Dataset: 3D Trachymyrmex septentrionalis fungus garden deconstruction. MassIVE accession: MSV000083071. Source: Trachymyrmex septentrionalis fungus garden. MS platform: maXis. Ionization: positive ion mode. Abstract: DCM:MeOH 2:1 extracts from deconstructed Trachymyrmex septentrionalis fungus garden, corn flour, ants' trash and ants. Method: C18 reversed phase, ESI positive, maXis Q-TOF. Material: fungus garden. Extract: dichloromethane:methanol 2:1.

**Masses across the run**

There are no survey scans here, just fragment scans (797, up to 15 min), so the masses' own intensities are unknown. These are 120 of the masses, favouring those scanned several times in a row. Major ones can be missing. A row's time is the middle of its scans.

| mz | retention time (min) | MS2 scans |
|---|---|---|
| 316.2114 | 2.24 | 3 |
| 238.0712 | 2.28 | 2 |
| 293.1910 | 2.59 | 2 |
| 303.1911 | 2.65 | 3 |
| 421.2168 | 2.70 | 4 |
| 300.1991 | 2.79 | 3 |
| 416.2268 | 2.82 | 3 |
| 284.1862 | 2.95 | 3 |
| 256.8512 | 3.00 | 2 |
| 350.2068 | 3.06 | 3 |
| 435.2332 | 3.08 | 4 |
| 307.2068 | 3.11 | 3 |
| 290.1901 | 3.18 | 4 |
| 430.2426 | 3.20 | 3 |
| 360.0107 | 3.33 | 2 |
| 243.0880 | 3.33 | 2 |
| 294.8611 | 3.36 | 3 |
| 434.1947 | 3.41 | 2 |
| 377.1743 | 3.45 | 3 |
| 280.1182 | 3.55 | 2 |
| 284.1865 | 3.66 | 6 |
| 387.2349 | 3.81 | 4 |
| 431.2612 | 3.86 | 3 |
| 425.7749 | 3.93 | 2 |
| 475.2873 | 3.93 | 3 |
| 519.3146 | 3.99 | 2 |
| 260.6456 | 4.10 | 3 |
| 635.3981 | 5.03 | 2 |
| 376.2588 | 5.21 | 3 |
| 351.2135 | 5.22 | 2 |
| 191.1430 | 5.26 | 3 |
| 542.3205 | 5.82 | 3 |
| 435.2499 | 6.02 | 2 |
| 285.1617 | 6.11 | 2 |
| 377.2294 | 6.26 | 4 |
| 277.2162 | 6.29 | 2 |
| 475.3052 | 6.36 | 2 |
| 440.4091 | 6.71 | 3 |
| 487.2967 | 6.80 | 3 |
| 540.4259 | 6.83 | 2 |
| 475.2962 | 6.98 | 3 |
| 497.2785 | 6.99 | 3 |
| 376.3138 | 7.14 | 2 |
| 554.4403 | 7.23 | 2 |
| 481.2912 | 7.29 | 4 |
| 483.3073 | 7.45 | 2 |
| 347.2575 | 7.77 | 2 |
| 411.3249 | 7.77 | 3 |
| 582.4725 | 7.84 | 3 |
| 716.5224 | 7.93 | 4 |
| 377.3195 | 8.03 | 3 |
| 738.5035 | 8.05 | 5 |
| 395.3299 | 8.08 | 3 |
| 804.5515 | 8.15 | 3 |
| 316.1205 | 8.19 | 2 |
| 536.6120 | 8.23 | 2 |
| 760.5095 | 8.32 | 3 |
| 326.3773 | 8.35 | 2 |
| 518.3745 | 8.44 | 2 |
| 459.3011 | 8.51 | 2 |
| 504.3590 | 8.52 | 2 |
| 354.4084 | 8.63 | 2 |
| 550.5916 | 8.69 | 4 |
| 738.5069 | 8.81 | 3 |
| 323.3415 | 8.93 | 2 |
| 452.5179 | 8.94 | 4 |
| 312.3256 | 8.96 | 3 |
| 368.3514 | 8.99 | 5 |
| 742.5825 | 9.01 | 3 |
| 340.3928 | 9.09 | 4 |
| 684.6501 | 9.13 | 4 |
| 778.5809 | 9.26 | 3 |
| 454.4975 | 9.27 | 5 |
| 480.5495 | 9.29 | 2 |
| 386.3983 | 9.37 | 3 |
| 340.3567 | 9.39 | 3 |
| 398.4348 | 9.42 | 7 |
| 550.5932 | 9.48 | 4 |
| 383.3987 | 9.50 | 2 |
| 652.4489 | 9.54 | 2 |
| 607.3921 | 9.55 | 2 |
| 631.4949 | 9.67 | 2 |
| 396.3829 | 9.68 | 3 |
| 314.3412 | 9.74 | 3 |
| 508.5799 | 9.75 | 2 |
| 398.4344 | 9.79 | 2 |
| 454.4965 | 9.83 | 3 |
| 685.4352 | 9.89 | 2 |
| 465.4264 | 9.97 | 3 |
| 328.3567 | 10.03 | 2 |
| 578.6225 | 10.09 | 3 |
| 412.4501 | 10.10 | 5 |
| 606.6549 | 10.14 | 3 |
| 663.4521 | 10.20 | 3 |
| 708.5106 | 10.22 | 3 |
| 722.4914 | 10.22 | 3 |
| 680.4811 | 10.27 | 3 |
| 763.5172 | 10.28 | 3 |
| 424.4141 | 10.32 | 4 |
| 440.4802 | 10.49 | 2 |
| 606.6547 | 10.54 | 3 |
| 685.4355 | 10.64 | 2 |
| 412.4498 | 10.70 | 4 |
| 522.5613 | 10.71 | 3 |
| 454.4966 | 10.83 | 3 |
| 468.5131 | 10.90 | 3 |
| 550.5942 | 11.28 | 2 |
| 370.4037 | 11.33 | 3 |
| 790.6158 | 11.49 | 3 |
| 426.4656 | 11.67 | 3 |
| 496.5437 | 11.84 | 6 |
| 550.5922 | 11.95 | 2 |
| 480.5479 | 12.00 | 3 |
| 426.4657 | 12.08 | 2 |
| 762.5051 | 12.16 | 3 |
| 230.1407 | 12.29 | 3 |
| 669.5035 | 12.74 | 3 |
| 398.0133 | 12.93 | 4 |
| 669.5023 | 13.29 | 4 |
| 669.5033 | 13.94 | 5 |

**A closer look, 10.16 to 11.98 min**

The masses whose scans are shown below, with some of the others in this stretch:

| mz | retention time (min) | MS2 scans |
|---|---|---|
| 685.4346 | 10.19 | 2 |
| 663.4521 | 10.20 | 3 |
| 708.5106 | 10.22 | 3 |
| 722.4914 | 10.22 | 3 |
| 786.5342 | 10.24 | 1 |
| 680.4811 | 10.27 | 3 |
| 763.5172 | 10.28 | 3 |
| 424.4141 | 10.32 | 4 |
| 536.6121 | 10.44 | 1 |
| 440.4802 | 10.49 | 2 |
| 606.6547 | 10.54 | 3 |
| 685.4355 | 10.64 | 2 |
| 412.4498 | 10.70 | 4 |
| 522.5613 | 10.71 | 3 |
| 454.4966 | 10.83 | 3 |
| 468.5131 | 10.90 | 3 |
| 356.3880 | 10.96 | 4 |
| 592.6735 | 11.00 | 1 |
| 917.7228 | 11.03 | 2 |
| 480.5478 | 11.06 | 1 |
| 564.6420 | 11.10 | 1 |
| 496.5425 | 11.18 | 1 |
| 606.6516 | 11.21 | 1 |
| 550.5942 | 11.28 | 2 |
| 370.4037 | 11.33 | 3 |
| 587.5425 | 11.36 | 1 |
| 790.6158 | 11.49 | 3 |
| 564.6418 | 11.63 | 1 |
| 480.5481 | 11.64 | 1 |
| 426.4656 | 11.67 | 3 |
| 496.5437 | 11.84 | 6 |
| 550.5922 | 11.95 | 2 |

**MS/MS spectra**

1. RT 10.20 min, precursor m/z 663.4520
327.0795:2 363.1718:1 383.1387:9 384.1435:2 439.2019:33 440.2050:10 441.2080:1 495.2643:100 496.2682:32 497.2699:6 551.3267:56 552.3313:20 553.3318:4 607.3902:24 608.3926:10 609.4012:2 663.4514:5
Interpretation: Tris(2,4-di-tert-butylphenyl)phosphate, C42H63O4P, [M+H]+, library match (level 2). SMILES CC(C)(C)c1ccc(OP(=O)(Oc2ccc(C(C)(C)C)cc2C(C)(C)C)Oc2ccc(C(C)(C)C)cc2C(C)(C)C)c(C(C)(C)C)c1.
Fragment ions: 439.2019 C26H32O4P+; 495.2643 C30H40O4P+ (loss of C12H24); 551.3267 C34H48O4P+ (loss of C8H16); 607.3902 C38H56O4P+ (loss of C4H8); 663.4514 precursor

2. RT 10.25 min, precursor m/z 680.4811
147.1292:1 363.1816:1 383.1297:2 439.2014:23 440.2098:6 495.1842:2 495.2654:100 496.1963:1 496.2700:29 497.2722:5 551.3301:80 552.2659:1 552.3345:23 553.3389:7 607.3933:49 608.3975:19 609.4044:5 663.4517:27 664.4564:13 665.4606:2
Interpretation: Elutes with scan 1, and the two masses fit one molecule, C42H63O4P, as [M+H]+ there and [M+NH4]+ here. [M+NH4]+ of C42H63O4P, probably Tris(2,4-di-tert-butylphenyl)phosphate, CC(C)(C)c1ccc(OP(=O)(Oc2ccc(C(C)(C)C)cc2C(C)(C)C)Oc2ccc(C(C)(C)C)cc2C(C)(C)C)c(C(C)(C)C)c1. (p = 0.80).
Fragment ions: 495.2654 C30H40O4P+ (loss of C12H27N); 551.3301 C34H48O4P+ (loss of C8H19N); 607.3933 C38H56O4P+ (loss of C4H11N); 663.4517 C42H64O4P+ (loss of NH3)
Chance of each structure for C42H63O4P [M+NH4]+: Tris(2,4-di-tert-butylphenyl)phosphate, CC(C)(C)c1ccc(OP(=O)(Oc2ccc(C(C)(C)C)cc2C(C)(C)C)Oc2ccc(C(C)(C)C)cc2C(C)(C)C)c(C(C)(C)C)c1, p=0.80; not listed, p=0.20

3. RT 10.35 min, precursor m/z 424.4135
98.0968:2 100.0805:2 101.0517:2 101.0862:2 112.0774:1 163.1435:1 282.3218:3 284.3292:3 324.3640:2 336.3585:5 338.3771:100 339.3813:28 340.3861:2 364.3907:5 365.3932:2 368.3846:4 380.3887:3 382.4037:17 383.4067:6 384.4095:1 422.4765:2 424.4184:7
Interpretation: Best ion formula, uncertain: C27H54NO2+. A better scan would help confirm this. (p = 0.70).
Fragment ions: 338.3771 C23H48N+ (loss of C4H6O2); 382.4037 C25H52NO+ (loss of C2H2O); 424.4184 precursor

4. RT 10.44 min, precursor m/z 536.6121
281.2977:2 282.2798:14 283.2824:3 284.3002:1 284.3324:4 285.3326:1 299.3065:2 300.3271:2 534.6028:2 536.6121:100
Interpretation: Best ion formula, uncertain: C37H78N+.

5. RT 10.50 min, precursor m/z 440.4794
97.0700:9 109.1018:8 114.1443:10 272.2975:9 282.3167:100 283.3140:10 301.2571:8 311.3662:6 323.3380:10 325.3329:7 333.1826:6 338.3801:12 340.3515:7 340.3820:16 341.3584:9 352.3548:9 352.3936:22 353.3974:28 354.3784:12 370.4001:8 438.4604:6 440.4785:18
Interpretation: Ion formula C29H62NO+; adduct and structure open. A better scan would help confirm this. (p = 0.95).
Fragment ions: 109.1018 C8H13+; 272.2975 C17H38NO+ (loss of C12H24); 282.3167 C19H40N+ (loss of C10H22O); 311.3662 C22H47+ (loss of C7H15NO); 338.3801 C23H48N+ (loss of C6H14O); 352.3936 C24H50N+ (loss of C5H12O)

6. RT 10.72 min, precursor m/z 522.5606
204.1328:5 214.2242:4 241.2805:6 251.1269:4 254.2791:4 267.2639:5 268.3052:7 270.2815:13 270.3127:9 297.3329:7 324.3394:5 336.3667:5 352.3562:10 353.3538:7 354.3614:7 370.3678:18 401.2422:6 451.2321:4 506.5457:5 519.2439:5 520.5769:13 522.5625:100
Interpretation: Best ion formula, uncertain: C35H72NO+. A better scan would help confirm this.

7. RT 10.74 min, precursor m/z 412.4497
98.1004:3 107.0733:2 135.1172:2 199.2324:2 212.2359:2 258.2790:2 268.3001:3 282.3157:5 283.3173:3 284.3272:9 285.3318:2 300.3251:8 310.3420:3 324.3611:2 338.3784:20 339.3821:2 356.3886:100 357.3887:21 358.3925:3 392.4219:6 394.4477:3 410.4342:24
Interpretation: Best ion formula, uncertain: C27H58NO+. A better scan would help confirm this. (p = 0.78).
Fragment ions: 282.3157 C19H40N+ (loss of C8H18O); 300.3251 C19H42NO+ (loss of C8H16); 338.3784 C23H48N+ (loss of C4H10O); 356.3886 C23H50NO+ (loss of C4H8)

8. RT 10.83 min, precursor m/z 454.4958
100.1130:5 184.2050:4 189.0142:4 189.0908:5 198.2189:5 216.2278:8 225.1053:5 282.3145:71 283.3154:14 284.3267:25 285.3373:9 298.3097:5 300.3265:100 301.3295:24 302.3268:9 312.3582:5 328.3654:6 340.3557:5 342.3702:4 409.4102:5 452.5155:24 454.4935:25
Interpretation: Best ion formula, uncertain: C30H64NO+. A better scan would help confirm this.

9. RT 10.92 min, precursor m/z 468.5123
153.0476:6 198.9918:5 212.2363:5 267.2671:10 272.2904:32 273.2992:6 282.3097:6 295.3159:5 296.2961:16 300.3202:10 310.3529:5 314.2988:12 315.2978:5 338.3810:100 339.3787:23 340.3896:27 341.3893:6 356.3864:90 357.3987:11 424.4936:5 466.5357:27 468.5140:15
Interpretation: Ion formula C31H66NO+; adduct and structure open. A better scan would help confirm this.

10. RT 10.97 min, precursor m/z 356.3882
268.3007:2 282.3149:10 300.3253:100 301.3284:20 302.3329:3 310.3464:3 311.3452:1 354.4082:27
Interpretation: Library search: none. Tentative formulas, best first: C23H50NO+, score 0.67. If right, neutral C23H49NO, [M+H]+. Assuming C23H50NO+: fragments: 300.3253 C19H42NO+, 282.3149 C19H40N+. Mass differences fit C4H8 to 300.3253.

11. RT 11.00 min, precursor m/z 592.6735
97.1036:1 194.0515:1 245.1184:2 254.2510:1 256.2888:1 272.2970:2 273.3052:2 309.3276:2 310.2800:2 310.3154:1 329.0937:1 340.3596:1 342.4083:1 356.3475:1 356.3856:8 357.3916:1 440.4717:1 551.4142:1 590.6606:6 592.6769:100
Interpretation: Best ion formula, uncertain: C41H86N+. A better scan would help confirm this.

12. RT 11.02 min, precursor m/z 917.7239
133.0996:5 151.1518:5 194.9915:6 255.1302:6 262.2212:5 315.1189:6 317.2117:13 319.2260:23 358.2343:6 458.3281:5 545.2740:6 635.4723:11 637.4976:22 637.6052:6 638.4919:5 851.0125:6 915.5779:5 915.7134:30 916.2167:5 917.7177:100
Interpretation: Best ion formula, uncertain: C57H98NaO7+. A better scan would help confirm this.

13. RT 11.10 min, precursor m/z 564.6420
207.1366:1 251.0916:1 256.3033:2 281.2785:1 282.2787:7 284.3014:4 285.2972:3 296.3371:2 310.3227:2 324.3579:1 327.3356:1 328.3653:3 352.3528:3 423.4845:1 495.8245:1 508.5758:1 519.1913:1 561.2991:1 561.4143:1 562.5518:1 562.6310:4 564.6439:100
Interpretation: Best ion formula, uncertain: C39H82N+. A better scan would help confirm this.

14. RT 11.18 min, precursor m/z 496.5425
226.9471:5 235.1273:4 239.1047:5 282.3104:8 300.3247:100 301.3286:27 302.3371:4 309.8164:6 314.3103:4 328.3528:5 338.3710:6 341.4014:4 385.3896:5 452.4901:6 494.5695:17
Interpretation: Ion formula C33H70NO+; adduct and structure open. A better scan would help confirm this.

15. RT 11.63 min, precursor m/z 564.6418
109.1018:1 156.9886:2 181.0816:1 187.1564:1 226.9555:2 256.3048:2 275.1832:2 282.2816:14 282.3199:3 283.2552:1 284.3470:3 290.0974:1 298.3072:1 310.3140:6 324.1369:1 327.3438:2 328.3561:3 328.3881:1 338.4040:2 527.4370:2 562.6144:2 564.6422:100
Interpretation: Best ion formula, uncertain: C39H82N+. A better scan would help confirm this.

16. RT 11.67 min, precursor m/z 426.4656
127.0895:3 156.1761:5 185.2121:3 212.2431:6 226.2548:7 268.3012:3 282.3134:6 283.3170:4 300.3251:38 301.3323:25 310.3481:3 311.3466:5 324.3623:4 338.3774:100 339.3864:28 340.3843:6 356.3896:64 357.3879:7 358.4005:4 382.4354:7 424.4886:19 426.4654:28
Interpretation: Best ion formula, uncertain: C28H60NO+. A better scan would help confirm this. (p = 0.80).
Fragment ions: 156.1761 C10H22N+; 226.2548 C15H32N+; 300.3251 C19H42NO+ (loss of C9H18); 324.3623 C22H46N+ (loss of C6H14O); 338.3774 C23H48N+ (loss of C5H12O); 356.3896 C23H50NO+ (loss of C5H10); 426.4654 precursor

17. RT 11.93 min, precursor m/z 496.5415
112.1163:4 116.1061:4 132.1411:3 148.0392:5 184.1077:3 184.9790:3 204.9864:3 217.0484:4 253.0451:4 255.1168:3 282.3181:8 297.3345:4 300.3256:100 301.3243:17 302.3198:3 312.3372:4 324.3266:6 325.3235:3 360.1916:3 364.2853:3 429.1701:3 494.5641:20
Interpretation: Ion formula C33H70NO+; adduct and structure open. A better scan would help confirm this. (p = 0.91).
Fragment ions: 282.3181 C19H40N+; 300.3256 C19H42NO+ (loss of C14H28)

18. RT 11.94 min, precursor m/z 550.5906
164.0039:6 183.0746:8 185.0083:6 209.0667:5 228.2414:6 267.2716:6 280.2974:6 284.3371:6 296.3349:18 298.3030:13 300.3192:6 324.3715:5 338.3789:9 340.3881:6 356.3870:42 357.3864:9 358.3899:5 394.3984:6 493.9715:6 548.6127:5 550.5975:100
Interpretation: Best ion formula, uncertain: C37H76NO+. A better scan would help confirm this.

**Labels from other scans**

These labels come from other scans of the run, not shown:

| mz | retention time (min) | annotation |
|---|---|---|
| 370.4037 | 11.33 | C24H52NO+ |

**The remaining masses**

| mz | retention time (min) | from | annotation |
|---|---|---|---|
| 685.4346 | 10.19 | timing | probably [M+Na]+ of the molecule that gives 663.4521 (putatively Tris(2,4-di-tert-butylphenyl)phosphate), usually a lab contaminant |
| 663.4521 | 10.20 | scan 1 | putatively Tris(2,4-di-tert-butylphenyl)phosphate, C42H63O4P [M+H]+, usually a lab contaminant |
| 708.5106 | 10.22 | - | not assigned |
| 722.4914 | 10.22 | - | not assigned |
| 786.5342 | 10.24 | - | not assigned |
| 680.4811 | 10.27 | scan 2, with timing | probably [M+NH4]+ of the molecule that gives 663.4521 (putatively Tris(2,4-di-tert-butylphenyl)phosphate), usually a lab contaminant |
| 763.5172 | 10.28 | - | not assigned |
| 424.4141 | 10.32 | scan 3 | tentatively C27H54NO2+ |
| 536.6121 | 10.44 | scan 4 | tentatively C37H78N+ |
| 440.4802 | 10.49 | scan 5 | probably C29H62NO+ |
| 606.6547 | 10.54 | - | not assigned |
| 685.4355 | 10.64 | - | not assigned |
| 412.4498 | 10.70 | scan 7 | tentatively C27H58NO+ |
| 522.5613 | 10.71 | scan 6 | tentatively C35H72NO+ |
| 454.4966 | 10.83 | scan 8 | tentatively C30H64NO+ |
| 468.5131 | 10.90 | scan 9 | probably C31H66NO+ |
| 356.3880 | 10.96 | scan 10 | not assigned |
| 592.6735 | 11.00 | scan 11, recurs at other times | tentatively C41H86N+ (perhaps background, or a peak's tail) |
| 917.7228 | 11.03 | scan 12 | tentatively C57H98NaO7+ |
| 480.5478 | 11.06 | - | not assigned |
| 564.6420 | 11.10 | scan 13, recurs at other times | tentatively C39H82N+ (perhaps background, or a peak's tail) |
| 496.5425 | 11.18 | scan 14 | probably C33H70NO+ |
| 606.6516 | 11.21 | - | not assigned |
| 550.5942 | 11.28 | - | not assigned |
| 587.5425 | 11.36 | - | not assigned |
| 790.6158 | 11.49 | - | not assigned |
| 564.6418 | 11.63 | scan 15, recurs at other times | tentatively C39H82N+ (perhaps background, or a peak's tail) |
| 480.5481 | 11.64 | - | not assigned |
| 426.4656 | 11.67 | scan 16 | tentatively C28H60NO+ |
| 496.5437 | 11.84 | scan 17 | probably C33H70NO+ |
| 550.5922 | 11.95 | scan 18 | tentatively C37H76NO+ |

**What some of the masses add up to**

- At 10.20 min, 3 masses probably come from one molecule, putatively Tris(2,4-di-tert-butylphenyl)phosphate (C42H63O4P), usually a lab contaminant: 663.4521 [M+H]+, 685.4346 [M+Na]+ and 680.4811 [M+NH4]+.